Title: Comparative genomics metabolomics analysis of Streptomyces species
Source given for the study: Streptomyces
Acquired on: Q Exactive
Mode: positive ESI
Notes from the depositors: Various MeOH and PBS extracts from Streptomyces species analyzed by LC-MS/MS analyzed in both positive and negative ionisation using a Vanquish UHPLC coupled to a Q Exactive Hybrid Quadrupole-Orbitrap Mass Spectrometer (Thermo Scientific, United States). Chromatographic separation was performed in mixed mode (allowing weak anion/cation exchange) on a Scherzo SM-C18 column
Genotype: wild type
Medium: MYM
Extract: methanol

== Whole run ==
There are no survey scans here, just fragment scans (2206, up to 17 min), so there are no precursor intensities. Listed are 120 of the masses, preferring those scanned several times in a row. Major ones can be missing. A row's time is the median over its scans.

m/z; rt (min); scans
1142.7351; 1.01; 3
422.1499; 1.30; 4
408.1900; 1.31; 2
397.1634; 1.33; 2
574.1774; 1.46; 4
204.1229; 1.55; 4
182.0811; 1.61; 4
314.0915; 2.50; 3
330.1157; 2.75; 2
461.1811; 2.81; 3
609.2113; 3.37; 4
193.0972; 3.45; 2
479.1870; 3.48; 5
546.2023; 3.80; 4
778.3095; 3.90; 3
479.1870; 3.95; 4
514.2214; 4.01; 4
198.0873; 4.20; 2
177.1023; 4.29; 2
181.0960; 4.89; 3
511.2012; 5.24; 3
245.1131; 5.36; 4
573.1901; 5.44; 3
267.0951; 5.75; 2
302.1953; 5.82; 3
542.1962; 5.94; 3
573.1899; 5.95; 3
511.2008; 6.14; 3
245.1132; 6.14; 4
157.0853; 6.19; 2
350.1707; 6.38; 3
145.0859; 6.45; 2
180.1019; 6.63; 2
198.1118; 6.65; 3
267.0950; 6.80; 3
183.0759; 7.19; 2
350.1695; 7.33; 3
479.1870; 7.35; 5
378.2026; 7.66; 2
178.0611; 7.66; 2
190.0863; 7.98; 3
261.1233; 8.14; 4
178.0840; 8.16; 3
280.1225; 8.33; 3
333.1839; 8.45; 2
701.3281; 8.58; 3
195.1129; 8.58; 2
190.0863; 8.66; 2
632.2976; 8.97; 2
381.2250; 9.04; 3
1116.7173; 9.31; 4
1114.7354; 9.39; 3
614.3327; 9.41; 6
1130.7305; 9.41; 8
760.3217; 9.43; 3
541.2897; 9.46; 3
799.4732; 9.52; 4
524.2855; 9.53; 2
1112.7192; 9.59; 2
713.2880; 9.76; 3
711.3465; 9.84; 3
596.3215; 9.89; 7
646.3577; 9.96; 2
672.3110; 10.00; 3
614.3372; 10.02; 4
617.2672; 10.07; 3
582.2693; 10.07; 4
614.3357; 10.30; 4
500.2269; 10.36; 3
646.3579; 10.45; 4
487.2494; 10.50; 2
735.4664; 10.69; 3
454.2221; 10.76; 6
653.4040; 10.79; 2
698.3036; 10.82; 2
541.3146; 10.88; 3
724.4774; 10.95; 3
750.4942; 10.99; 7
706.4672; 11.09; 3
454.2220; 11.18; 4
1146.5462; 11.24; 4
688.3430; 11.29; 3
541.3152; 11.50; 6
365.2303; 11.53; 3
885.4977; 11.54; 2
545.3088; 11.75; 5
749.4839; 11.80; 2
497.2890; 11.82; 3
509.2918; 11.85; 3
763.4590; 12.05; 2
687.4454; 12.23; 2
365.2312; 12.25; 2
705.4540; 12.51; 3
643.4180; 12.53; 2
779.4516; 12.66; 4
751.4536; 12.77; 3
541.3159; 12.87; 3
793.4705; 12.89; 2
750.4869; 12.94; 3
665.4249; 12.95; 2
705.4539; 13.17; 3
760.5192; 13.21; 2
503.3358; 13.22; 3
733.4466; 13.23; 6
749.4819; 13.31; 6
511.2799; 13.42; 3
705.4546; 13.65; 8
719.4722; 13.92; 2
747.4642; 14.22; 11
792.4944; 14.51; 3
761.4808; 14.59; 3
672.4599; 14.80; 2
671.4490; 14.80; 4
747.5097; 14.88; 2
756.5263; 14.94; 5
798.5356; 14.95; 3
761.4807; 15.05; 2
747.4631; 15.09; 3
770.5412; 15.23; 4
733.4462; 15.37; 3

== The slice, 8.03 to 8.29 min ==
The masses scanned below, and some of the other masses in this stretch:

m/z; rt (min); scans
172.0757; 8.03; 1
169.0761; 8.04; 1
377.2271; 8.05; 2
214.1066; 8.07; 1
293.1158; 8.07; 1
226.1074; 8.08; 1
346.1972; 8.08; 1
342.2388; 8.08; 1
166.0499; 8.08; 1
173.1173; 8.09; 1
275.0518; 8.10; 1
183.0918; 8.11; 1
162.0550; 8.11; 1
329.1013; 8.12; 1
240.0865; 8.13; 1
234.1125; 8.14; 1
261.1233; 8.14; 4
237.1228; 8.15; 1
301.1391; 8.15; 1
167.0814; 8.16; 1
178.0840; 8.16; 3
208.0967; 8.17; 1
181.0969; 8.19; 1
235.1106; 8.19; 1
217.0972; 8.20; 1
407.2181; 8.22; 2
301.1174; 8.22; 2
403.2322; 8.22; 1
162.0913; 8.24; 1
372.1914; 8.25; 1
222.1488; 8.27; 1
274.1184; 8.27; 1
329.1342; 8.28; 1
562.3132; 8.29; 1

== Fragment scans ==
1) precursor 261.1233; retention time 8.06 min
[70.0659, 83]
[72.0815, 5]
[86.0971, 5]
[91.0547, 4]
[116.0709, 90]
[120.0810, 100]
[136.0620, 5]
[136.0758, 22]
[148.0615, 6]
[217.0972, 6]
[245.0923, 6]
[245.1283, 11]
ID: Likely cyclo(tyrosyl-prolyl), O=C1NC(Cc2ccc(O)cc2)C(=O)N2CCCC12 or a close isomer (C14H16N2O3, [M+H]+). Confidence 0.71. Class: Carboxylic acids and derivatives.
Fragment ions:
70.0659 C4H8N+
72.0815 C4H10N+
86.0971 C5H12N+
91.0547 C7H7+
116.0709 C5H10NO2+
120.0810 C8H10N+
136.0758 C8H10NO+
217.0972 C12H13N2O2+ (C2H4O lost)
245.0923 C13H13N2O3+ (CH4 lost)

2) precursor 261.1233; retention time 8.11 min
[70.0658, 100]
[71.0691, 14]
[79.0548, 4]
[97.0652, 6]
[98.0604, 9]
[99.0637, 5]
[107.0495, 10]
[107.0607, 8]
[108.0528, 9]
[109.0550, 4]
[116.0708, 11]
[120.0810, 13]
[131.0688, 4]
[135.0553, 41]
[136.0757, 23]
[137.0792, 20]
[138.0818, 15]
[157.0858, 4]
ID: Likely cyclo(tyrosyl-prolyl), O=C1NC(Cc2ccc(O)cc2)C(=O)N2CCCC12 or a close isomer (C14H16N2O3, [M+H]+). Confidence 0.79. Class: Carboxylic acids and derivatives.
Fragment ions:
70.0658 C4H8N+
79.0548 C6H7+
97.0652 C6H9O+
98.0604 C5H8NO+
107.0495 C7H7O+
107.0607 C6H7N2+
116.0708 C5H10NO2+
120.0810 C8H10N+
135.0553 C7H7N2O+
136.0757 C8H10NO+
157.0858 C8H13O3+

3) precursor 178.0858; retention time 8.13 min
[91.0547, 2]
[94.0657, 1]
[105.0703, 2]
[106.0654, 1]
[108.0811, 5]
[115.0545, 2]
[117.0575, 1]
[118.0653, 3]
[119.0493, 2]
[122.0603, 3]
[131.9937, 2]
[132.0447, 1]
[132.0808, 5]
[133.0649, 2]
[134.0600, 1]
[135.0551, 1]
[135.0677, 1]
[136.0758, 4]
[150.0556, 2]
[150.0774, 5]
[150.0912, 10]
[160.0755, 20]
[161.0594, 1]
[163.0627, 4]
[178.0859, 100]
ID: The ion is C10H12NO2+. Confidence 0.96.
Fragment ions:
91.0547 C7H7+ (C3H5NO2 lost)
94.0657 C6H8N+ (C4H4O2 lost)
105.0703 C8H9+ (C2H3NO2 lost)
106.0654 C7H8N+ (C3H4O2 lost)
108.0811 C7H10N+ (C3H2O2 lost)
115.0545 C9H7+ (CH5NO2 lost)
118.0653 C8H8N+ (C2H4O2 lost)
119.0493 C8H7O+ (C2H5NO lost)
122.0603 C7H8NO+ (C3H4O lost)
132.0447 C8H6NO+ (C2H6O lost)
132.0808 C9H10N+ (CH2O2 lost)
133.0649 C9H9O+ (CH3NO lost)
134.0600 C8H8NO+ (C2H4O lost)
136.0758 C8H10NO+ (C2H2O lost)
150.0556 C8H8NO2+ (C2H4 lost)
150.0912 C9H12NO+ (CO lost)
160.0755 C10H10NO+ (H2O lost)
161.0594 C10H9O2+ (NH3 lost)
163.0627 C9H9NO2+•
178.0859 C10H12NO2+ (precursor)

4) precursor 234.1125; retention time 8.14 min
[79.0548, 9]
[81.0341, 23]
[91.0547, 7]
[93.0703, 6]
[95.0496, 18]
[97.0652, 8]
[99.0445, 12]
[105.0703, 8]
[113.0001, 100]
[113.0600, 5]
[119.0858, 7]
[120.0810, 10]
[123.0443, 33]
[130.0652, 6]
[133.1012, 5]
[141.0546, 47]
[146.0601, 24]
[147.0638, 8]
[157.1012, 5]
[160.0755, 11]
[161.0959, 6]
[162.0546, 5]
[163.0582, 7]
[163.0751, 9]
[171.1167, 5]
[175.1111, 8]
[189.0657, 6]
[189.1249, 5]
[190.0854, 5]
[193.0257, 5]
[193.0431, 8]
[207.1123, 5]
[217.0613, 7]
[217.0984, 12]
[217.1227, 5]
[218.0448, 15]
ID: Best ion formula, uncertain: C13H16NO3+. Confidence 0.65.
Fragment ions:
79.0548 C6H7+
81.0341 C5H5O+
91.0547 C7H7+
93.0703 C7H9+
95.0496 C6H7O+
97.0652 C6H9O+
99.0445 C5H7O2+
105.0703 C8H9+
113.0600 C6H9O2+
119.0858 C9H11+
120.0810 C8H10N+
123.0443 C7H7O2+
130.0652 C9H8N+
133.1012 C10H13+
141.0546 C7H9O3+ (C6H7N lost)
146.0601 C9H8NO+ (C4H8O2 lost)
157.1012 C12H13+ (CH3NO3 lost)
160.0755 C10H10NO+ (C3H6O2 lost)
161.0959 C11H13O+ (C2H3NO2 lost)
162.0546 C9H8NO2+ (C4H8O lost)
163.0751 C10H11O2+ (C3H5NO lost)
175.1111 C12H15O+ (CHNO2 lost)

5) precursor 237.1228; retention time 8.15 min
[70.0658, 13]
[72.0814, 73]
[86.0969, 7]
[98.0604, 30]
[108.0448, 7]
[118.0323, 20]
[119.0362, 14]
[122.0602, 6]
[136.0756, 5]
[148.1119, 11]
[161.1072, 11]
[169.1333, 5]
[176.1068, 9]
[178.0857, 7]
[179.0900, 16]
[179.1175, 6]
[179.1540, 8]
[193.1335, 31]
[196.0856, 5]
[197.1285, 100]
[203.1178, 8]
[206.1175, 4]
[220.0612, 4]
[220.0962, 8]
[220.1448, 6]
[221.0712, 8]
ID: Mass differences fit CO2 to 193.1335. Fragments with one fitting formula: 161.1072 C10H13N2+, 148.1119 C10H14N+, 122.0602 C7H8NO+, 108.0448 C6H6NO+, 98.0604 C5H8NO+, 86.0969 C5H12N+, 72.0814 C4H10N+. No formula scored well. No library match.

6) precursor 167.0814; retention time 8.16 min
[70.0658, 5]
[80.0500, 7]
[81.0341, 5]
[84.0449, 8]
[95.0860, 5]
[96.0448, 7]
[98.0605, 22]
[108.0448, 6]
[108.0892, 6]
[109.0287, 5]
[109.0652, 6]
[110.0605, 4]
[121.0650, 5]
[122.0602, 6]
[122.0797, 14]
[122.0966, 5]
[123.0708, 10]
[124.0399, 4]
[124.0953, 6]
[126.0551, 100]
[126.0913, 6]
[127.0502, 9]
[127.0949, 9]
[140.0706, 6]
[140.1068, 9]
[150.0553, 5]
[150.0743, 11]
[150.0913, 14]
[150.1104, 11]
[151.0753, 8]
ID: The ion is C8H11N2O2+. Confidence 0.98.
Fragment ions:
70.0658 C4H8N+ (C4H3NO2 lost)
80.0500 C5H6N+ (C3H5NO2 lost)
81.0341 C5H5O+ (C3H6N2O lost)
84.0449 C4H6NO+ (C4H5NO lost)
95.0860 C7H11+ (CN2O2 lost)
96.0448 C5H6NO+ (C3H5NO lost)
98.0605 C5H8NO+ (C3H3NO lost)
108.0448 C6H6NO+ (C2H5NO lost)
109.0287 C6H5O2+ (C2H6N2 lost)
109.0652 C7H9O+ (CH2N2O lost)
110.0605 C6H8NO+ (C2H3NO lost)
122.0602 C7H8NO+ (CH3NO lost)
124.0399 C6H6NO2+ (C2H5N lost)
126.0551 C6H8NO2+ (C2H3N lost)
127.0502 C5H7N2O2+ (C3H4 lost)
140.0706 C7H10NO2+ (HCN lost)
150.0553 C8H8NO2+ (NH3 lost)

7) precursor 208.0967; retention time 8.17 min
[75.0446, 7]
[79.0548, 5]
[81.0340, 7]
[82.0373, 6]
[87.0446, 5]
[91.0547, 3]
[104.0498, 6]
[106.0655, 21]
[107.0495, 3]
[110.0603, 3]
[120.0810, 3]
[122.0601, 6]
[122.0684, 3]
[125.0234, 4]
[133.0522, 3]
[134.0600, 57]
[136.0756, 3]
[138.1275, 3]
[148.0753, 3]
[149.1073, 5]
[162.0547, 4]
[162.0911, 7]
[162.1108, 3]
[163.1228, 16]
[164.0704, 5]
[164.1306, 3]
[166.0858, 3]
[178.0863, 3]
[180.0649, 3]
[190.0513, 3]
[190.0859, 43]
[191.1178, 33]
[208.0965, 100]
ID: The ion is C11H14NO3+. Confidence 0.99.
Fragment ions:
75.0446 C3H7O2+
79.0548 C6H7+
81.0340 C5H5O+
87.0446 C4H7O2+
91.0547 C7H7+
104.0498 C7H6N+
106.0655 C7H8N+
107.0495 C7H7O+
110.0603 C6H8NO+ (C5H6O2 lost)
120.0810 C8H10N+ (C3H4O3 lost)
122.0601 C7H8NO+ (C4H6O2 lost)
125.0234 C6H5O3+ (C5H9N lost)
134.0600 C8H8NO+ (C3H6O2 lost)
136.0756 C8H10NO+ (C3H4O2 lost)
148.0753 C9H10NO+ (C2H4O2 lost)
162.0547 C9H8NO2+ (C2H6O lost)
162.0911 C10H12NO+ (CH2O2 lost)
164.0704 C9H10NO2+ (C2H4O lost)
166.0858 C9H12NO2+ (C2H2O lost)
178.0863 C10H12NO2+ (CH2O lost)
180.0649 C9H10NO3+ (C2H4 lost)
190.0859 C11H12NO2+ (H2O lost)
208.0965 C11H14NO3+ (precursor)

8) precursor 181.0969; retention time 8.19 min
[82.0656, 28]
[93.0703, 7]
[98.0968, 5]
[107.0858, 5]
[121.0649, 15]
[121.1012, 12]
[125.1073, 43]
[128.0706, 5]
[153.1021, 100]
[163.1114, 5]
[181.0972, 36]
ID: The ion is C9H13N2O2+. Confidence 0.97.
Fragment ions:
82.0656 C5H8N+ (C4H5NO2 lost)
93.0703 C7H9+ (C2H4N2O2 lost)
98.0968 C6H12N+ (C3HNO2 lost)
107.0858 C8H11+ (CH2N2O2 lost)
121.0649 C8H9O+ (CH4N2O lost)
125.1073 C7H13N2+ (C2O2 lost)
128.0706 C6H10NO2+ (C3H3N lost)
153.1021 C8H13N2O+ (CO lost)
181.0972 C9H13N2O2+ (precursor)

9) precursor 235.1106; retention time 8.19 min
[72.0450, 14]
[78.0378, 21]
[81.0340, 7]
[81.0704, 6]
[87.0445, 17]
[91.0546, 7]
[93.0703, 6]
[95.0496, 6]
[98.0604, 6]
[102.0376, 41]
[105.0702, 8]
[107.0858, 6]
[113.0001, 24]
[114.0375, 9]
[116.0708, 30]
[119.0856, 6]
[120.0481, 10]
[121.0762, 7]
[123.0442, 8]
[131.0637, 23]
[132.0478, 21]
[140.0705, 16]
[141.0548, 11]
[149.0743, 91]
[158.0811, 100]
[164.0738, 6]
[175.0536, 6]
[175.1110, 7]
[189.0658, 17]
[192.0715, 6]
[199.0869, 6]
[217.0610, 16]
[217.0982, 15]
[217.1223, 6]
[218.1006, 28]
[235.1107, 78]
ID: Likely formula C9H18N2O3S ([M+H]+, ion C9H19N2O3S+). Confidence 0.90.
Fragment ions:
72.0450 C3H6NO+
78.0378 C2H8NS+
81.0340 C5H5O+
81.0704 C6H9+
87.0445 C4H7O2+
91.0546 C7H7+
93.0703 C7H9+
95.0496 C6H7O+
98.0604 C5H8NO+
102.0376 C4H8NS+
105.0702 C8H9+
107.0858 C8H11+
114.0375 C5H8NS+
116.0708 C5H10NO2+
119.0856 C9H11+
120.0481 C4H10NOS+
121.0762 C7H9N2+
123.0442 C7H7O2+
131.0637 C5H11N2S+
132.0478 C5H10NOS+
140.0705 C7H10NO2+
141.0548 C7H9O3+
149.0743 C5H13N2OS+ (C4H6O2 lost)
158.0811 C7H12NO3+ (C2H7NS lost)
164.0738 C6H14NO2S+ (C3H5NO lost)
175.0536 C6H11N2O2S+ (C3H8O lost)
235.1107 C9H19N2O3S+ (precursor)
Chance of each structure for C9H18N2O3S [M+H]+:
CC(O)CC(=O)NCCC(=O)NCCS (in silico) 13%
none of these 87%

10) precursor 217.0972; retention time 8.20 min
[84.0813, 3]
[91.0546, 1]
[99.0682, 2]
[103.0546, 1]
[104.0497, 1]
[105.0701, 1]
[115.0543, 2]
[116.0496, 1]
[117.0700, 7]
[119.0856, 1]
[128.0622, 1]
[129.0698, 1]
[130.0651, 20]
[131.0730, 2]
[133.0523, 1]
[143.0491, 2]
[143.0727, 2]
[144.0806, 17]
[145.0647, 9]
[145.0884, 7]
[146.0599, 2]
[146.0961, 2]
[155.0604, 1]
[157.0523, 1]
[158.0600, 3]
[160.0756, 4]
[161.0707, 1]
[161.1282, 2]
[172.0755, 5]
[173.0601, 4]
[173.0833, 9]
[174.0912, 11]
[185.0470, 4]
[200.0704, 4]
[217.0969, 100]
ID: The ion is C12H13N2O2+. Confidence 1.00.
Fragment ions:
91.0546 C7H7+
103.0546 C8H7+
104.0497 C7H6N+
105.0701 C8H9+
115.0543 C9H7+
116.0496 C8H6N+
117.0700 C9H9+
119.0856 C9H11+ (C3H2N2O2 lost)
129.0698 C10H9+ (C2H4N2O2 lost)
130.0651 C9H8N+ (C3H5NO2 lost)
143.0491 C10H7O+ (C2H6N2O lost)
143.0727 C10H9N+•
144.0806 C10H10N+ (C2H3NO2 lost)
145.0647 C10H9O+ (C2H4N2O lost)
145.0884 C10H11N+•
146.0599 C9H8NO+ (C3H5NO lost)
146.0961 C10H12N+ (C2HNO2 lost)
155.0604 C10H7N2+ (C2H6O2 lost)
158.0600 C10H8NO+ (C2H5NO lost)
160.0756 C10H10NO+ (C2H3NO lost)
161.0707 C9H9N2O+ (C3H4O lost)
172.0755 C11H10NO+ (CH3NO lost)
173.0601 C11H9O2+ (CH4N2 lost)
173.0833 C11H11NO+•
174.0912 C11H12NO+ (HNCO lost)
185.0470 C11H7NO2+•
200.0704 C12H10NO2+ (NH3 lost)
217.0969 C12H13N2O2+ (precursor)

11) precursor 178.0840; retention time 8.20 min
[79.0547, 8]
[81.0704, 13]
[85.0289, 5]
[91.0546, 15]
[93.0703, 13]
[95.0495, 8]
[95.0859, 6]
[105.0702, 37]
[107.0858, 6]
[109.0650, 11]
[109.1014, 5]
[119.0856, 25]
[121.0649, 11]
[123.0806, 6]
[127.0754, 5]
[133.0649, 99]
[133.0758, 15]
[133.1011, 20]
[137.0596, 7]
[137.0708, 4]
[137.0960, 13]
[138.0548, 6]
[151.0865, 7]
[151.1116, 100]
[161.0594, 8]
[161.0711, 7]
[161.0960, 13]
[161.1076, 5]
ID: Fragments with one fitting formula: 133.0758 C8H9N2+, 127.0754 C7H11O2+, 123.0806 C8H11O+, 109.1014 C8H13+, 109.0650 C7H9O+, 107.0858 C8H11+, 95.0859 C7H11+, 95.0495 C6H7O+, 93.0703 C7H9+, 85.0289 C4H5O2+, 81.0704 C6H9+, 79.0547 C6H7+. No formula scored well. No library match.

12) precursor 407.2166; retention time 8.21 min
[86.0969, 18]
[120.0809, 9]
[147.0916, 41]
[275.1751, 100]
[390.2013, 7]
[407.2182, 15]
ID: Best ion formula, uncertain: C21H31N2O6+. Confidence 0.51.
Fragment ions:
86.0969 C5H12N+
120.0809 C8H10N+
147.0916 C9H11N2+
275.1751 C16H23N2O2+
407.2182 C21H31N2O6+ (precursor)

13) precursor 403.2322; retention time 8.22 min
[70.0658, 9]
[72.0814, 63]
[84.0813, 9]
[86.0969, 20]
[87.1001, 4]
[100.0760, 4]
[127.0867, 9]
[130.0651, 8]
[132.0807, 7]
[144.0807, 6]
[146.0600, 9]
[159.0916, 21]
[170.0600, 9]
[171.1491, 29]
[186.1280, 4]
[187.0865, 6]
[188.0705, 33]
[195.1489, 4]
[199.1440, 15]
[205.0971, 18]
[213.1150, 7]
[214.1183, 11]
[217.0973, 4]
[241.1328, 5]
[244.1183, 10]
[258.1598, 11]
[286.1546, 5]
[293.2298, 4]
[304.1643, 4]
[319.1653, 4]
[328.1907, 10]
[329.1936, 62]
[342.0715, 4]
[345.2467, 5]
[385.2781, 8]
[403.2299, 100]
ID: Fragments with one fitting formula: 171.1491 C9H19N2O+, 159.0916 C10H11N2+, 144.0807 C10H10N+, 132.0807 C9H10N+, 130.0651 C9H8N+, 127.0867 C6H11N2O+, 100.0760 C5H10NO+, 86.0969 C5H12N+, 84.0813 C5H10N+, 72.0814 C4H10N+, 70.0658 C4H8N+. Commonly read as 159.0916 (tryptophan immonium), 86.0969 (leucine or isoleucine immonium), though other structures fit. No formula scored well. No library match.

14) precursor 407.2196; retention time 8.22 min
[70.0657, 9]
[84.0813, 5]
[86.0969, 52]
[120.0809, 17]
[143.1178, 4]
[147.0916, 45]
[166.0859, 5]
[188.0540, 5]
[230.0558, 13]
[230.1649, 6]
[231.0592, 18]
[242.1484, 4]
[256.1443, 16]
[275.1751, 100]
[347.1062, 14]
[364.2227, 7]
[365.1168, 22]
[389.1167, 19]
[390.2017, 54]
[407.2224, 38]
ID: Fragments with one fitting formula: 147.0916 C9H11N2+, 120.0809 C8H10N+, 86.0969 C5H12N+, 84.0813 C5H10N+, 70.0657 C4H8N+. Commonly read as 120.0809 (phenylalanine immonium), 86.0969 (leucine or isoleucine immonium), though other structures fit. No formula scored well. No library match.

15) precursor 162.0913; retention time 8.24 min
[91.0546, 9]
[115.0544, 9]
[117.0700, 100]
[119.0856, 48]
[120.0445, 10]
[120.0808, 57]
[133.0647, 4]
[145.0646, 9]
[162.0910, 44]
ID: Likely formula C10H11NO ([M+H]+, ion C10H12NO+). Confidence 0.84.
Fragment ions:
91.0546 C7H7+ (C3H5NO lost)
115.0544 C9H7+ (CH5NO lost)
117.0700 C9H9+ (CH3NO lost)
119.0856 C9H11+ (HNCO lost)
120.0445 C7H6NO+ (C3H6 lost)
120.0808 C8H10N+ (C2H2O lost)
133.0647 C9H9O+ (CH3N lost)
145.0646 C10H9O+ (NH3 lost)
162.0910 C10H12NO+ (precursor)
Chance of each structure for C10H11NO [M+H]+:
4-phenylpyrrolidin-2-one, O=C1CC(c2ccccc2)CN1 5%
4-phenylbut-3-enamide, NC(=O)CC=Cc1ccccc1 4%
5-phenylpyrrolidin-2-one, O=C1CCC(c2ccccc2)N1 3%
3-(2-methylphenyl)prop-2-enamide, Cc1ccccc1C=CC(N)=O 3%
none of these 85%

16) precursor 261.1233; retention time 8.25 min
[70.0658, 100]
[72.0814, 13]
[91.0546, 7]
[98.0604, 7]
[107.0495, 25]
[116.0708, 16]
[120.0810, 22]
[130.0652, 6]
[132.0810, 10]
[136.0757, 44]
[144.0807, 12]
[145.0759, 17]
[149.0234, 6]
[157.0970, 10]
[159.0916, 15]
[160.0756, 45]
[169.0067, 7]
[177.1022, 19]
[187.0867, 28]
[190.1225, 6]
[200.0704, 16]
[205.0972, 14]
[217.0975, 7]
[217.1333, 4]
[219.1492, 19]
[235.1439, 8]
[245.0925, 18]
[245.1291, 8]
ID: [M+H]+ of C14H16N2O3; a weak lead is cyclo(tyrosyl-prolyl), O=C1NC(Cc2ccc(O)cc2)C(=O)N2CCCC12 or something close to it. Confidence 0.58.
Fragment ions:
70.0658 C4H8N+
72.0814 C4H10N+
91.0546 C7H7+
98.0604 C5H8NO+
107.0495 C7H7O+
116.0708 C5H10NO2+
120.0810 C8H10N+
130.0652 C9H8N+
132.0810 C9H10N+
136.0757 C8H10NO+
144.0807 C10H10N+
145.0759 C9H9N2+
149.0234 C8H5O3+
157.0970 C7H13N2O2+
159.0916 C10H11N2+
160.0756 C10H10NO+
177.1022 C10H13N2O+ (C4H4O2 lost)
187.0867 C11H11N2O+ (C3H6O2 lost)
190.1225 C12H16NO+ (C2HNO2 lost)
200.0704 C12H10NO2+ (C2H7NO lost)
205.0972 C11H13N2O2+ (C3H4O lost)
217.0975 C12H13N2O2+ (C2H4O lost)
217.1333 C13H17N2O+ (CO2 lost)
245.0925 C13H13N2O3+ (CH4 lost)

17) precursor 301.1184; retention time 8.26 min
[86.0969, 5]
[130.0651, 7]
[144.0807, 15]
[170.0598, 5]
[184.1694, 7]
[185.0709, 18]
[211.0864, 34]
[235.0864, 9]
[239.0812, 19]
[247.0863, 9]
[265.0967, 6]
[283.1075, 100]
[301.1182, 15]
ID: [M+H]+ of C16H16N2O4; best candidate, uncertain: 3,4,5-trihydroxy-1-(9H-pyrido[3,4-b]indol-1-yl)pentan-1-one, O=C(CC(O)C(O)CO)c1nccc2c1[nH]c1ccccc12. Confidence 0.61. Class: Harmala alkaloids.
Fragment ions:
130.0651 C9H8N+
144.0807 C10H10N+
170.0598 C11H8NO+
185.0709 C11H9N2O+
211.0864 C13H11N2O+ (C3H6O3 lost)
235.0864 C15H11N2O+
239.0812 C14H11N2O2+ (C2H6O2 lost)
247.0863 C16H11N2O+ (3 H2O lost)
265.0967 C16H13N2O2+ (2 H2O lost)
283.1075 C16H15N2O3+ (H2O lost)
301.1182 C16H17N2O4+ (precursor)
Chance of each structure for C16H16N2O4 [M+H]+:
3,4,5-trihydroxy-1-(9H-pyrido[3,4-b]indol-1-yl)pentan-1-one, O=C(CC(O)C(O)CO)c1nccc2c1[nH]c1ccccc12 61%
3,4,5-trihydroxy-2-(9H-pyrido[3,4-b]indol-1-yl)pentanal, O=CC(c1nccc2c1[nH]c1ccccc12)C(O)C(O)CO 3%
none of these 36%

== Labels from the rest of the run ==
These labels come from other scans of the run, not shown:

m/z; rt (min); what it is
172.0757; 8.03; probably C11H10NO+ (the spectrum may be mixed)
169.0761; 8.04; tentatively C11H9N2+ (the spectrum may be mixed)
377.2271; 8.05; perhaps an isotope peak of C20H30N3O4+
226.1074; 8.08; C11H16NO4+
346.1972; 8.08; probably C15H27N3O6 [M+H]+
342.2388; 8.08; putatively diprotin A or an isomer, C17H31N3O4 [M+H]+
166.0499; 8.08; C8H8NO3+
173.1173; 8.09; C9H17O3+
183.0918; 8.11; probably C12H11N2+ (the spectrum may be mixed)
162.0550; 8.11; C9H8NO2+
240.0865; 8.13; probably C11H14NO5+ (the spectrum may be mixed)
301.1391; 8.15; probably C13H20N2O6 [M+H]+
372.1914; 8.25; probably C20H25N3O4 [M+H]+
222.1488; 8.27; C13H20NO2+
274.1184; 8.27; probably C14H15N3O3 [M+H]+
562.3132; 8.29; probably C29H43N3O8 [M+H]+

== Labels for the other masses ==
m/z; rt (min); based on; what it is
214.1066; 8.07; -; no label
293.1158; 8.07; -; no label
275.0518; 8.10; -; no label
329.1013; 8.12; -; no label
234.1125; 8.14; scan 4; tentatively C13H16NO3+
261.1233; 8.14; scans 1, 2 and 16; likely cyclo(tyrosyl-prolyl) or an isomer, C14H16N2O3 [M+H]+
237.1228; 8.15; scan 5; no label
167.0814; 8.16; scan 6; C8H11N2O2+
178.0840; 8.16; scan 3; C10H12NO2+
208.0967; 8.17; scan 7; C11H14NO3+
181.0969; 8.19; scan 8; C9H13N2O2+
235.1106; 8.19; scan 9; probably C9H18N2O3S [M+H]+
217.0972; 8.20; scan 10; C12H13N2O2+
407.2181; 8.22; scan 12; tentatively C21H31N2O6+
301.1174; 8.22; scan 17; tentatively 3,4,5-trihydroxy-1-(9H-pyrido[3,4-b]indol-1-yl)pentan-1-one, C16H16N2O4 [M+H]+
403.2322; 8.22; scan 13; no label
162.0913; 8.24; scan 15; probably C10H11NO [M+H]+
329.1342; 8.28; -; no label